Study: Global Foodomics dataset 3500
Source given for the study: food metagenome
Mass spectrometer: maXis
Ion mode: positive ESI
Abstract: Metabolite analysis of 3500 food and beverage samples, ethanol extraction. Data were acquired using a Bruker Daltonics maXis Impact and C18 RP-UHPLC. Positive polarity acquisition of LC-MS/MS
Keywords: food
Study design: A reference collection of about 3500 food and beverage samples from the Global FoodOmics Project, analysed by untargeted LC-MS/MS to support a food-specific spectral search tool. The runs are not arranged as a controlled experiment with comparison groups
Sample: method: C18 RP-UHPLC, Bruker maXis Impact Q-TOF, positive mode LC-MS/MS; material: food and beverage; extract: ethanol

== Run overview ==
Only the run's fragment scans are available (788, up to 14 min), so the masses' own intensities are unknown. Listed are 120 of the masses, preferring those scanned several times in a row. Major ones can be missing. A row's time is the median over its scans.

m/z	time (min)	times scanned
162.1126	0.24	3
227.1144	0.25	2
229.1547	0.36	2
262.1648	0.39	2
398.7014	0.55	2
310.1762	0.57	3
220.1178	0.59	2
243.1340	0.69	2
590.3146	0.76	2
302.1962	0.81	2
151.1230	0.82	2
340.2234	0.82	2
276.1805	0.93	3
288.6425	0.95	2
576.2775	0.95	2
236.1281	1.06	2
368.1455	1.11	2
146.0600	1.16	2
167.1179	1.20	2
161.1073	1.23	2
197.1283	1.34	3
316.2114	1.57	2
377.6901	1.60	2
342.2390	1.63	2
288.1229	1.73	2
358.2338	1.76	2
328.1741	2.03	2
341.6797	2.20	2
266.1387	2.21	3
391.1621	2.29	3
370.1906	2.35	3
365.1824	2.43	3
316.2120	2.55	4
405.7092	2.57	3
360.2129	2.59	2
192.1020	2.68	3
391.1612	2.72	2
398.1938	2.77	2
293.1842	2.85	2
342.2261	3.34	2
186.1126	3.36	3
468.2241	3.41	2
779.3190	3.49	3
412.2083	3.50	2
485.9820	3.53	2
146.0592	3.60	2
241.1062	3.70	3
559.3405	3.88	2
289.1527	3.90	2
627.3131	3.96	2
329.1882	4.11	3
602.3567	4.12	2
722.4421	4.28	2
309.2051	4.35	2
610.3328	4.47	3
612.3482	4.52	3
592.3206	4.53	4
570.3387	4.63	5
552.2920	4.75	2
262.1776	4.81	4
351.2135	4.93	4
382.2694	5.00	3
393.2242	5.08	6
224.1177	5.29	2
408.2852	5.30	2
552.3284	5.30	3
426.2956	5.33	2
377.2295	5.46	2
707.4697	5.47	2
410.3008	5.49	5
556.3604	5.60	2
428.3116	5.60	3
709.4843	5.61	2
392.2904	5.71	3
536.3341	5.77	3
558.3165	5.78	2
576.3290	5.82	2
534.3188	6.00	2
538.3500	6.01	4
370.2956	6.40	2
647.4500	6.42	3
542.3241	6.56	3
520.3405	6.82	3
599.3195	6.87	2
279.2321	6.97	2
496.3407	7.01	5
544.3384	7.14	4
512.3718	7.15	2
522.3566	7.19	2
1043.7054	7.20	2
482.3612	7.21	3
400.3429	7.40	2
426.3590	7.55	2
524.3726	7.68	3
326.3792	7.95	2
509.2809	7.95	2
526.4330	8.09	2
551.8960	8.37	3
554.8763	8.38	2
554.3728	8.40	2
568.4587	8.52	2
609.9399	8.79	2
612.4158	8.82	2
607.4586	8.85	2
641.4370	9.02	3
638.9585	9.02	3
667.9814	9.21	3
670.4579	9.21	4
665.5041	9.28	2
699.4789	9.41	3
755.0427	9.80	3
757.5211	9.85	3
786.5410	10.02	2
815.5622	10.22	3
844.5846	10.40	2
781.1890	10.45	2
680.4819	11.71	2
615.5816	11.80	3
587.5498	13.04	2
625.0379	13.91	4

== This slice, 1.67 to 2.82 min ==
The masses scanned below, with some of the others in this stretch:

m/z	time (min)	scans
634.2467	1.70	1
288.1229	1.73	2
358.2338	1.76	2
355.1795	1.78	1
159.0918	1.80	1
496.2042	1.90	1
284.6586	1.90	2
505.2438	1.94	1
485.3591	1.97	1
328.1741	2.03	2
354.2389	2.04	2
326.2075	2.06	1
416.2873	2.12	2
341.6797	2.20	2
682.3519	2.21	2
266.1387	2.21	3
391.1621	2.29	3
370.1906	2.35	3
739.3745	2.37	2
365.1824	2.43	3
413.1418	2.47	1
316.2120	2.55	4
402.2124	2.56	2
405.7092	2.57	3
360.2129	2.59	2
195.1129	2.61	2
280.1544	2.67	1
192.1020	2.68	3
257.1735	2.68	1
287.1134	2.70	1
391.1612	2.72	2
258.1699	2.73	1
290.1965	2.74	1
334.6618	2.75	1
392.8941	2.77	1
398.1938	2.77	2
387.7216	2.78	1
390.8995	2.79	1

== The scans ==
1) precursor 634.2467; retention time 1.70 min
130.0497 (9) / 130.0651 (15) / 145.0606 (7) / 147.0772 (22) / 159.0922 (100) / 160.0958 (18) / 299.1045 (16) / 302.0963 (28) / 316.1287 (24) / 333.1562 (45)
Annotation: By mass alone: 159.0922 C10H11N2+, 145.0606 C5H9N2O3+, 130.0651 C9H8N+, 130.0497 C5H8NO3+. Often a marker: 159.0922 (tryptophan immonium); isomers are possible.

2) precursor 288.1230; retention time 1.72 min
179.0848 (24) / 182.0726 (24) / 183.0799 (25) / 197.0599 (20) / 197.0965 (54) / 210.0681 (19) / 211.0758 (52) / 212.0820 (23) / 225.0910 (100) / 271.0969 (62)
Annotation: Ion formula C16H18NO4+; adduct and structure open. Confidence 0.99.
Annotated peaks:
- 271.0969 C16H15O4+ (loss of NH3)
- 225.0910 C15H13O2+ (loss of CH5NO2)
- 211.0758 C14H11O2+ (loss of C2H7NO2)
- 210.0681 C14H10O2+•
- 197.0965 C14H13O+ (loss of C2H5NO3)
- 197.0599 C13H9O2+ (loss of C3H9NO2)
- 183.0799 C13H11O+
- 182.0726 C13H10O+•

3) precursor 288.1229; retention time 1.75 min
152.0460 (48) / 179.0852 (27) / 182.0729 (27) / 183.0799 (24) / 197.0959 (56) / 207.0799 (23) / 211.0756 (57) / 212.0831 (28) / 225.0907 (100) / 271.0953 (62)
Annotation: Ion formula C16H18NO4+; adduct and structure open. Confidence 0.99.
Annotated peaks:
- 225.0907 C15H13O2+ (loss of CH5NO2)
- 212.0831 C14H12O2+•
- 211.0756 C14H11O2+ (loss of C2H7NO2)
- 207.0799 C15H11O+
- 197.0959 C14H13O+ (loss of C2H5NO3)
- 183.0799 C13H11O+
- 182.0729 C13H10O+•
- 179.0852 C14H11+

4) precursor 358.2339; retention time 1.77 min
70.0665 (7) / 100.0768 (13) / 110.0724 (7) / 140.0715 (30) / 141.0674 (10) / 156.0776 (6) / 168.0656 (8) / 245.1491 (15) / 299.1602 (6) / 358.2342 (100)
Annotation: Candidate ion formulas, none certain: C17H32N3O5+, score 0.19. Precursor loses C3H9N to 299.1602. By mass alone: 140.0715 C7H10NO2+, 100.0768 C5H10NO+.

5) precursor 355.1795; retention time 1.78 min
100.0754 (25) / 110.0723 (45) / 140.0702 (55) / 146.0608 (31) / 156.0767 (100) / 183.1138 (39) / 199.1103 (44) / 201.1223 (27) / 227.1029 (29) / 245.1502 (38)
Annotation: By mass alone: 156.0767 C6H10N3O2+.

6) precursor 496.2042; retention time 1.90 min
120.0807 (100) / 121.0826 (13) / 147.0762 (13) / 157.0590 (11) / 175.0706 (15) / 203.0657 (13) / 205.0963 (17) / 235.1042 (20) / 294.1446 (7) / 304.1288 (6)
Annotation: Tentative composition C21H30N5O9+. Confidence 0.56.
Annotated peaks:
- 304.1288 C15H18N3O4+
- 294.1446 C14H20N3O4+
- 235.1042 C7H15N4O5+
- 147.0762 C5H11N2O3+
- 120.0807 C8H10N+

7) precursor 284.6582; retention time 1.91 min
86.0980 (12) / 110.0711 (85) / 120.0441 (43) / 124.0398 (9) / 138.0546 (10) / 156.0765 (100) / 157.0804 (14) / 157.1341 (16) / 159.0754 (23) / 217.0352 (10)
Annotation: No annotation.

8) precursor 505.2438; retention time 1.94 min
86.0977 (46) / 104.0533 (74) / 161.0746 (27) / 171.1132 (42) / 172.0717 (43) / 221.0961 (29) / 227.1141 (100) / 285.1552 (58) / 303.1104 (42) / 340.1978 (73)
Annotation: Ion C20H37N6O7S+, likely [M+H]+ of C20H36N6O7S; structure open. Confidence 0.95. Class: Polypeptides.
Annotated peaks:
- 340.1978 C15H26N5O4+
- 172.0717 C6H10N3O3+
- 171.1132 C8H15N2O2+
- 161.0746 C6H13N2OS+
- 104.0533 C4H10NS+

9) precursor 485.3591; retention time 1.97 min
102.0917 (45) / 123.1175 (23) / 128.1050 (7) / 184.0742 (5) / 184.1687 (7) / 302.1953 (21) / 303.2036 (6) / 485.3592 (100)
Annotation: Likely CC1(C)CC(OC(=O)CCC(=O)OC2CC(C)(C)N(CCO)C(C)(C)C2)CC(C)(C)N1CCO (C26H48N2O6, [M+H]+). Confidence 0.70. Class: Piperidines.
Ranked candidates for C26H48N2O6 [M+H]+:
- CC1(C)CC(OC(=O)CCC(=O)OC2CC(C)(C)N(CCO)C(C)(C)C2)CC(C)(C)N1CCO: 70%
- CCON1C(C)(C)CC(OC(=O)CCC(=O)OC2CC(C)(C)N(OCC)C(C)(C)C2)CC1(C)C: 4%
- not listed: 26%
Annotated peaks:
- 485.3592 precursor
- 302.1953 C15H28NO5+ (piece *OC(=O)CCC(=O)OC1CC(C)(C)N(CCO)C(C)(C)C1)
- 123.1175 C9H15+
- 102.0917 C5H12NO+

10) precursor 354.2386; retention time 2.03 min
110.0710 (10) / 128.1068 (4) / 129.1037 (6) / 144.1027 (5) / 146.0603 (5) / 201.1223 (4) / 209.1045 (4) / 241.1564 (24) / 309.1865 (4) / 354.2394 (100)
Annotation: Tentative composition C18H32N3O4+. Confidence 0.66.
Annotated peaks:
- 354.2394 precursor
- 241.1564 C12H21N2O3+
- 209.1045 C11H15NO3+•
- 146.0603 C9H8NO+
- 144.1027 C7H14NO2+
- 128.1068 C7H14NO+
- 110.0710 C5H8N3+

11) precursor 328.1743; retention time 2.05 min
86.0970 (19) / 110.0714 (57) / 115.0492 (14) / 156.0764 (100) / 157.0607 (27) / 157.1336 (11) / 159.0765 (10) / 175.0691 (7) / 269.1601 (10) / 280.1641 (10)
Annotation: By mass alone: 156.0764 C6H10N3O2+, 110.0714 C5H8N3+, 86.0970 C5H12N+. Often a marker: 110.0714 (histidine immonium), 86.0970 (leucine or isoleucine immonium); isomers are possible.

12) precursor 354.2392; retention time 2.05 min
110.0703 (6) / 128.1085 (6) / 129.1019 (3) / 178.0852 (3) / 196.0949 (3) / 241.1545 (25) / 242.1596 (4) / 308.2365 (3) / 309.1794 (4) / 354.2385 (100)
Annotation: Candidate ion formulas, none certain: C18H32N3O4+, score 0.20.

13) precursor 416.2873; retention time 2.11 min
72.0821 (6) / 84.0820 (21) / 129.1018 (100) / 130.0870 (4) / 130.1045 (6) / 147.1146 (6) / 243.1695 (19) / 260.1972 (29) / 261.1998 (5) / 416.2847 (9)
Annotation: Ion C19H38N5O5+, likely [M+H]+ of C19H37N5O5; structure open. Confidence 0.94.
Annotated peaks:
- 416.2847 precursor
- 260.1972 C12H26N3O3+
- 130.0870 C6H12NO2+
- 129.1018 C6H13N2O+
- 84.0820 C5H10N+

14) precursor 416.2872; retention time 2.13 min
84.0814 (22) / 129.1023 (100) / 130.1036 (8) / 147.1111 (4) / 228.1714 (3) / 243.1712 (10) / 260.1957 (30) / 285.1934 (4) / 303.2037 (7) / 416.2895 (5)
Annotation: Ion C19H38N5O5+, likely [M+H]+ of C19H37N5O5; structure open. Confidence 0.95.
Annotated peaks:
- 416.2895 precursor
- 303.2037 C13H27N4O4+
- 243.1712 C12H23N2O3+
- 129.1023 C6H13N2O+
- 84.0814 C5H10N+

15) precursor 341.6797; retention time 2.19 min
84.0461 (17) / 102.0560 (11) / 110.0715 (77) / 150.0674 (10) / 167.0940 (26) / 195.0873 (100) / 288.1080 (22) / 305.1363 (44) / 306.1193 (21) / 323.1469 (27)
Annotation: By mass alone: 102.0560 C4H8NO2+.

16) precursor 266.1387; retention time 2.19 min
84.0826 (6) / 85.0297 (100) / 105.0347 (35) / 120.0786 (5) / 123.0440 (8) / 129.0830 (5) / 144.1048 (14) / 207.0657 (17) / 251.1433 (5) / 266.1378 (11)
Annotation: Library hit: Benzoyl-carnitine; C14H20NO4; [M]+; C[N+](C)(C)CC(CC(=O)O)OC(=O)c1ccccc1. Compound class: Benzenoids / Benzene and substituted derivatives.
Annotated peaks:
- 266.1378 precursor
- 207.0657 C11H11O4+ (piece *CC(CC(=O)O)OC(=O)c1ccccc1)
- 123.0440 C7H7O2+ (piece *OC(=O)c1ccccc1)
- 105.0347 C7H5O+ benzoyl

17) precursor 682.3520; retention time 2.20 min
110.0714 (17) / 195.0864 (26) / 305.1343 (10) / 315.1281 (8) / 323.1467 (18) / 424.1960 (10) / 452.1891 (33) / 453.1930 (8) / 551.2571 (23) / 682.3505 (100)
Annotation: Candidate ion formulas, none certain: C28H52N5O14+, score 0.46. By mass alone: 110.0714 C5H8N3+. Often a marker: 110.0714 (histidine immonium); isomers are possible.

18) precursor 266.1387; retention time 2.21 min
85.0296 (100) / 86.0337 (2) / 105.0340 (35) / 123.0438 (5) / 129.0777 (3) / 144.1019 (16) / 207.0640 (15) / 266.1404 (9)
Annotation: Ion formula C14H20NO4+; adduct and structure open. Confidence 1.00. Class: Benzene and substituted derivatives.
Annotated peaks:
- 266.1404 precursor
- 144.1019 C7H14NO2+
- 123.0438 C7H7O2+
- 105.0340 C7H5O+
- 85.0296 C4H5O2+

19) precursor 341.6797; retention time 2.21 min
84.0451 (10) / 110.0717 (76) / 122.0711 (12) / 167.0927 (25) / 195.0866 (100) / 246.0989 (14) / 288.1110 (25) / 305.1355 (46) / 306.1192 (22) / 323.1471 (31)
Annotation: By mass alone: 122.0711 C6H8N3+, 84.0451 C4H6NO+.

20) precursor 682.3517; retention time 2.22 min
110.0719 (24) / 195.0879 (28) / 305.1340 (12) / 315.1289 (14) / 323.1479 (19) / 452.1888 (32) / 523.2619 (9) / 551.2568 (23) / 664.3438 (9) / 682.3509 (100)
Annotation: Precursor loses H2O to 664.3438.

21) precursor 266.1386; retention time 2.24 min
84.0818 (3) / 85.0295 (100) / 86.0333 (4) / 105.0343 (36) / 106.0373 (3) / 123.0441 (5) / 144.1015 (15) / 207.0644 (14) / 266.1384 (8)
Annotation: Ion formula C14H20NO4+; adduct and structure open. Confidence 1.00. Class: Benzene and substituted derivatives.
Annotated peaks:
- 266.1384 precursor
- 144.1015 C7H14NO2+
- 123.0441 C7H7O2+
- 105.0343 C7H5O+
- 85.0295 C4H5O2+

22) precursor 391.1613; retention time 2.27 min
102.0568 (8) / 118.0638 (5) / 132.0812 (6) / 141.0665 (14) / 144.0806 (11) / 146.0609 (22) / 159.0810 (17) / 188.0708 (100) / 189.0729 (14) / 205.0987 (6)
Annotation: Ion C18H23N4O6+, likely [M+H]+ of C18H22N4O6; structure open. Confidence 0.98. Class: Carboxylic acids and derivatives.
Annotated peaks:
- 205.0987 C11H13N2O2+
- 188.0708 C11H10NO2+
- 159.0810 C11H11O+
- 146.0609 C9H8NO+
- 144.0806 C10H10N+
- 141.0665 C6H9N2O2+
- 132.0812 C9H10N+

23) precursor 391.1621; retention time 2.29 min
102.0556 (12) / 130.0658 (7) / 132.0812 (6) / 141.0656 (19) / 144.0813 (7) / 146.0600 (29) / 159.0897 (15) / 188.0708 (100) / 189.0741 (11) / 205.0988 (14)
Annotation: Ion C18H23N4O6+, likely [M+H]+ of C18H22N4O6; structure open. Confidence 1.00. Class: Carboxylic acids and derivatives.
Annotated peaks:
- 205.0988 C11H13N2O2+
- 188.0708 C11H10NO2+
- 146.0600 C9H8NO+
- 144.0813 C10H10N+
- 141.0656 C6H9N2O2+
- 132.0812 C9H10N+
- 130.0658 C9H8N+
- 102.0556 C4H8NO2+

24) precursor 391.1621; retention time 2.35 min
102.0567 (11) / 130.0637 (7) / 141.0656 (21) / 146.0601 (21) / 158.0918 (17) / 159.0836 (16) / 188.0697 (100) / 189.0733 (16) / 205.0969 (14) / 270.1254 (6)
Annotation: Ion C18H23N4O6+, likely [M+H]+ of C18H22N4O6; structure open. Confidence 0.96. Class: Carboxylic acids and derivatives.
Annotated peaks:
- 270.1254 C15H16N3O2+
- 205.0969 C11H13N2O2+
- 188.0697 C9H8N4O+•
- 146.0601 C9H8NO+
- 141.0656 C6H9N2O2+

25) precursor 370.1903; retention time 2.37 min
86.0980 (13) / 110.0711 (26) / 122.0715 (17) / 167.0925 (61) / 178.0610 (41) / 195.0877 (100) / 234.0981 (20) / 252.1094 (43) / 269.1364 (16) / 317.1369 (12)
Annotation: By mass alone: 110.0711 C5H8N3+. Often a marker: 110.0711 (histidine immonium); isomers are possible.

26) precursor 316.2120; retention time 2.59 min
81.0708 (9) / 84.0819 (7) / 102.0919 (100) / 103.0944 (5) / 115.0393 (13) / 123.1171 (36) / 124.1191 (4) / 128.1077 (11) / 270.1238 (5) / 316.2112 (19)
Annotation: Ion C16H30NO5+, likely [M+H]+ of C16H29NO5; structure open. Confidence 0.91. Class: Fatty Acyls.
Ranked candidates for C16H29NO5 [M+H]+:
- COC(=O)CCC(=O)OCCN1C(C)(C)CC(O)CC1(C)C: 11%
- CC1(C)CC(OC(=O)CCCC(=O)O)CC(C)(C)N1CCO (in silico): 3%
- COC(=O)CCC(=O)OC1CC(C)(C)N(CCO)C(C)(C)C1 (in silico): 3%
- not listed: 83%
Annotated peaks:
- 316.2112 precursor
- 128.1077 C7H14NO+
- 123.1171 C9H15+
- 115.0393 C5H7O3+
- 102.0919 C5H12NO+
- 84.0819 C5H10N+
- 81.0708 C6H9+

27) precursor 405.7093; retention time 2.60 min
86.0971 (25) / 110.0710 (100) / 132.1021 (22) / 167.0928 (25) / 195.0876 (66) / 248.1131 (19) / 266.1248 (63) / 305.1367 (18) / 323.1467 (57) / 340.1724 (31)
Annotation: By mass alone: 110.0710 C5H8N3+, 86.0971 C5H12N+. Often a marker: 110.0710 (histidine immonium), 86.0971 (leucine or isoleucine immonium); isomers are possible.

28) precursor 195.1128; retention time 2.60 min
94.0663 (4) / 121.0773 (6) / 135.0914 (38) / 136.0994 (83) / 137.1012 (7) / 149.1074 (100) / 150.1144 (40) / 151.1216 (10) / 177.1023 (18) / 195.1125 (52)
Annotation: Ion C10H15N2O2+, likely [M+H]+ of C10H14N2O2; structure open. Confidence 0.99. Class: Diazines.
Annotated peaks:
- 195.1125 precursor
- 177.1023 C10H13N2O+ (loss of H2O)
- 149.1074 C9H13N2+ (loss of CH2O2)
- 136.0994 C8H12N2+•
- 135.0914 C8H11N2+ (loss of C2H4O2)
- 121.0773 C7H9N2+ (loss of C3H6O2)
- 94.0663 C6H8N+

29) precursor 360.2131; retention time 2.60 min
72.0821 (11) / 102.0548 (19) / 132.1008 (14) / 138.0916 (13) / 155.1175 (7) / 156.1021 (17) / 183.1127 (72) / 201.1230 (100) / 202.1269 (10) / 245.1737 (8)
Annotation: Tentatively Glu-Val-Leu, CC(C)CC(NC(=O)C(NC(=O)C(N)CCC(=O)O)C(C)C)C(=O)O or a related isomer (C16H29N3O6, [M+H]+). Confidence 0.52.
Ranked candidates for C16H29N3O6 [M+H]+:
- Glu-Val-Leu, CC(C)CC(NC(=O)C(NC(=O)C(N)CCC(=O)O)C(C)C)C(=O)O: 17%
- Glu-Val-Ile, CCC(C)C(NC(=O)C(NC(=O)C(N)CCC(=O)O)C(C)C)C(=O)O: 11%
- not listed: 72%
Annotated peaks:
- 201.1230 C9H17N2O3+
- 183.1127 C9H15N2O2+
- 156.1021 C8H14NO2+
- 155.1175 C8H15N2O+
- 138.0916 C8H12NO+
- 102.0548 C4H8NO2+

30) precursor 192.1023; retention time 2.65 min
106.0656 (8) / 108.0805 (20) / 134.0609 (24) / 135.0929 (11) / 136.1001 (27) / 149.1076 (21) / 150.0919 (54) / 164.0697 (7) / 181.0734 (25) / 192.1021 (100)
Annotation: Ion formula C11H14NO2+; adduct and structure open. A better scan would help confirm this. Confidence 0.93.
Annotated peaks:
- 192.1021 precursor
- 150.0919 C9H12NO+ (loss of C2H2O)
- 134.0609 C8H8NO+ (loss of C3H6O)
- 108.0805 C7H10N+ (loss of C4H4O2)
- 106.0656 C7H8N+ (loss of C4H6O2)

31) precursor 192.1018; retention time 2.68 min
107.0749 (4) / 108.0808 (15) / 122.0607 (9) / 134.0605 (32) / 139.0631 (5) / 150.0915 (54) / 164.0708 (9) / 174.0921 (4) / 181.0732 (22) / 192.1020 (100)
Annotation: Ion formula C11H14NO2+; adduct and structure open. Confidence 1.00. Class: Pyridines and derivatives.
Annotated peaks:
- 192.1020 precursor
- 174.0921 C11H12NO+ (loss of H2O)
- 164.0708 C9H10NO2+ (loss of C2H4)
- 150.0915 C9H12NO+ (loss of C2H2O)
- 134.0605 C8H8NO+ (loss of C3H6O)
- 122.0607 C7H8NO+ (loss of C4H6O)
- 108.0808 C7H10N+ (loss of C4H4O2)

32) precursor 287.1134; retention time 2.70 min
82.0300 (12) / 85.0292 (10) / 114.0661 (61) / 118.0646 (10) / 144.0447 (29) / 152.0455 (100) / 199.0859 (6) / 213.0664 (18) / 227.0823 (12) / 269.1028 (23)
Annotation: Ion C14H15N4O3+, likely [M+H]+ of C14H14N4O3; structure open. Confidence 0.73.
Annotated peaks:
- 269.1028 C14H13N4O2+ (loss of H2O)
- 227.0823 C13H11N2O2+ (loss of CH4N2O)
- 213.0664 C12H9N2O2+ (loss of C2H6N2O)
- 152.0455 C6H6N3O2+
- 144.0447 C9H6NO+
- 118.0646 C8H8N+
- 114.0661 C4H8N3O+
- 85.0292 C4H5O2+

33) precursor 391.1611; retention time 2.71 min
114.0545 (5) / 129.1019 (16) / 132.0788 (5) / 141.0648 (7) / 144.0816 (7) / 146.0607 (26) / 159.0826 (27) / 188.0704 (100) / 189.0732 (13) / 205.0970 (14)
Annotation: Ion C18H23N4O6+, likely [M+H]+ of C18H22N4O6; structure open. Confidence 0.96. Class: Carboxylic acids and derivatives.
Annotated peaks:
- 205.0970 C11H13N2O2+
- 188.0704 C11H10NO2+
- 146.0607 C9H8NO+
- 144.0816 C10H10N+
- 129.1019 C6H13N2O+
- 114.0545 C5H8NO2+

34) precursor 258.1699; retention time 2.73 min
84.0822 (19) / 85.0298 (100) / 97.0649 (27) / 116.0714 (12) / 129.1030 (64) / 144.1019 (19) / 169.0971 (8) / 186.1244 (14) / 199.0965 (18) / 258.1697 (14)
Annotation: Lipid: CAR 6:1 (C13H23NO4, [M+H]+). The chain is known only by its carbons and double bonds.
Annotated peaks:
- 258.1697 precursor
- 199.0965 C10H15O4+ (loss of C3H9N)
- 144.1019 C7H14NO2+
- 116.0714 C5H10NO2+
- 97.0649 C6H9O+

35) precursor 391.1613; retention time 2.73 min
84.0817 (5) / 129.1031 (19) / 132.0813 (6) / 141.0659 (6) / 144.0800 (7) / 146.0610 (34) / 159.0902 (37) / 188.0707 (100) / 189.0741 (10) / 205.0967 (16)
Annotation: Ion C18H23N4O6+, likely [M+H]+ of C18H22N4O6; structure open. Confidence 0.96. Class: Carboxylic acids and derivatives.
Annotated peaks:
- 205.0967 C11H13N2O2+
- 188.0707 C11H10NO2+
- 146.0610 C9H8NO+
- 141.0659 C6H9N2O2+
- 132.0813 C9H10N+
- 129.1031 C6H13N2O+
- 84.0817 C5H10N+

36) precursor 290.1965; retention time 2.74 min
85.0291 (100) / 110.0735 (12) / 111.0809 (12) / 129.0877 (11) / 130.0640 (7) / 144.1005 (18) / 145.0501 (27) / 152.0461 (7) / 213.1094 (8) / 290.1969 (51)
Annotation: Candidate ion formulas, none certain: C14H28NO5+, score 0.56. Assuming C14H28NO5+: assigned ions: 145.0501 C6H9O4+, 111.0809 C7H11O+, 85.0291 C4H5O2+.

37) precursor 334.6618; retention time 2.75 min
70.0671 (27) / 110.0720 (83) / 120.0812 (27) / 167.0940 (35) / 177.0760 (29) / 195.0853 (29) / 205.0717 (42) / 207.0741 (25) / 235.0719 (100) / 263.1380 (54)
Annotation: By mass alone: 120.0812 C8H10N+. Often a marker: 120.0812 (phenylalanine immonium); isomers are possible.

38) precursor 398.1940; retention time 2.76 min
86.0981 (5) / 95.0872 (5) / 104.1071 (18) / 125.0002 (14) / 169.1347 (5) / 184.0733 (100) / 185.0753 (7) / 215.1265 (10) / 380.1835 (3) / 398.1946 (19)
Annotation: Tentatively the lipid LPC 8:1;O (C16H32NO8P, [M+H]+). Confidence 0.53.
Annotated peaks:
- 398.1946 precursor
- 184.0733 C5H15NO4P+
- 125.0002 C2H6O4P+
- 104.1071 C5H14NO+

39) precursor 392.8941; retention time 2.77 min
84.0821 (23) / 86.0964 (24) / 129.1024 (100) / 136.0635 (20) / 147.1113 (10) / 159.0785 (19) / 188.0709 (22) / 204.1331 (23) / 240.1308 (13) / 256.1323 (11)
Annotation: By mass alone: 86.0964 C5H12N+. Often a marker: 86.0964 (leucine or isoleucine immonium); isomers are possible.

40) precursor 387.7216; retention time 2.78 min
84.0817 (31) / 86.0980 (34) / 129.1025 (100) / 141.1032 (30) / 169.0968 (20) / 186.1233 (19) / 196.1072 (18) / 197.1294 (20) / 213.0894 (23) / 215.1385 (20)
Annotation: By mass alone: 141.1032 C7H13N2O+, 84.0817 C5H10N+. Often a marker: 84.0817 (lysine or pipecolate immonium); isomers are possible.

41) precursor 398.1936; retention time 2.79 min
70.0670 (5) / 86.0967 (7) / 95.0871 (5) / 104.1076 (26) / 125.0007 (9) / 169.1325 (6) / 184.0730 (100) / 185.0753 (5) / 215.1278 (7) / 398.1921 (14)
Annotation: Tentative composition C16H33NO8P+. Confidence 0.67.
Ranked candidates for C16H32NO8P [M+H]+:
- CCCC(=O)OCC(COP(=O)([O-])OCC[N+](C)(C)C)OC(=O)CCC: 21%
- not listed: 79%
Annotated peaks:
- 398.1921 precursor
- 215.1278 C11H19O4+
- 184.0730 C5H15NO4P+
- 125.0007 C2H6O4P+
- 104.1076 C5H14NO+
- 86.0967 C5H12N+

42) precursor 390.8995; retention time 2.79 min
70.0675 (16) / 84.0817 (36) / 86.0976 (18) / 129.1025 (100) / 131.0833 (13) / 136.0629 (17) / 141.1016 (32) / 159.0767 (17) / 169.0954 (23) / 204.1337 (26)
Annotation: By mass alone: 159.0767 C6H11N2O3+, 86.0976 C5H12N+, 84.0817 C5H10N+. Often a marker: 84.0817 (lysine or pipecolate immonium); isomers are possible.

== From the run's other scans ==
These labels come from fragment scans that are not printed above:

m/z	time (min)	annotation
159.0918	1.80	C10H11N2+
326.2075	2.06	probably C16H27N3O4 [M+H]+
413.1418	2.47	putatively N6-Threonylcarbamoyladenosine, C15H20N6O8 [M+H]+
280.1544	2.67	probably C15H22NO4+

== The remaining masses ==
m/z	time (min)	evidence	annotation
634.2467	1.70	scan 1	unassigned
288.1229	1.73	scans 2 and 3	C16H18NO4+
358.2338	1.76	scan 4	unassigned
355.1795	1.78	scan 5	unassigned
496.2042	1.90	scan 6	tentatively C21H30N5O9+
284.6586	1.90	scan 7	unassigned
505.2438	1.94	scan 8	probably C20H36N6O7S [M+H]+
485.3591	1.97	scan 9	likely CC1(C)CC(OC(=O)CCC(=O)OC2CC(C)(C)N(CCO)C(C)(C)C2)CC(C)(C)N1CCO, C26H48N2O6 [M+H]+, usually a lab contaminant
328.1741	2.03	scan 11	unassigned
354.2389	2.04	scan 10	tentatively C18H32N3O4+
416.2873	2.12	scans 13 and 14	probably C19H37N5O5 [M+H]+
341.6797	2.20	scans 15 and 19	unassigned
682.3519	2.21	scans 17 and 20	unassigned
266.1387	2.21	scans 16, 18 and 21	putatively Benzoyl-carnitine, C14H20NO4 [M]+
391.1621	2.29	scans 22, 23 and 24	probably C18H22N4O6 [M+H]+
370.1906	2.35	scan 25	unassigned
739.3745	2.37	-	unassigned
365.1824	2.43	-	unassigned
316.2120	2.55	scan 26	probably C16H29NO5 [M+H]+
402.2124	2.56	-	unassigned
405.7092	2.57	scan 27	unassigned
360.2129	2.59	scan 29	tentatively Glu-Val-Leu or an isomer, C16H29N3O6 [M+H]+
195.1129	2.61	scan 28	probably C10H14N2O2 [M+H]+
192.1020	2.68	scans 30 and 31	probably C11H14NO2+
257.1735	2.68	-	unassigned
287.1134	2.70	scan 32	probably C14H14N4O3 [M+H]+
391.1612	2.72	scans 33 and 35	probably C18H22N4O6 [M+H]+
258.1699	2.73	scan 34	CAR 6:1, C13H23NO4 [M+H]+
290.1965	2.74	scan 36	unassigned
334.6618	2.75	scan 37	unassigned
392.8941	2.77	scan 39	unassigned
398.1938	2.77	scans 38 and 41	tentatively LPC 8:1;O, C16H32NO8P [M+H]+
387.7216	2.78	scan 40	unassigned
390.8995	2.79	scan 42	unassigned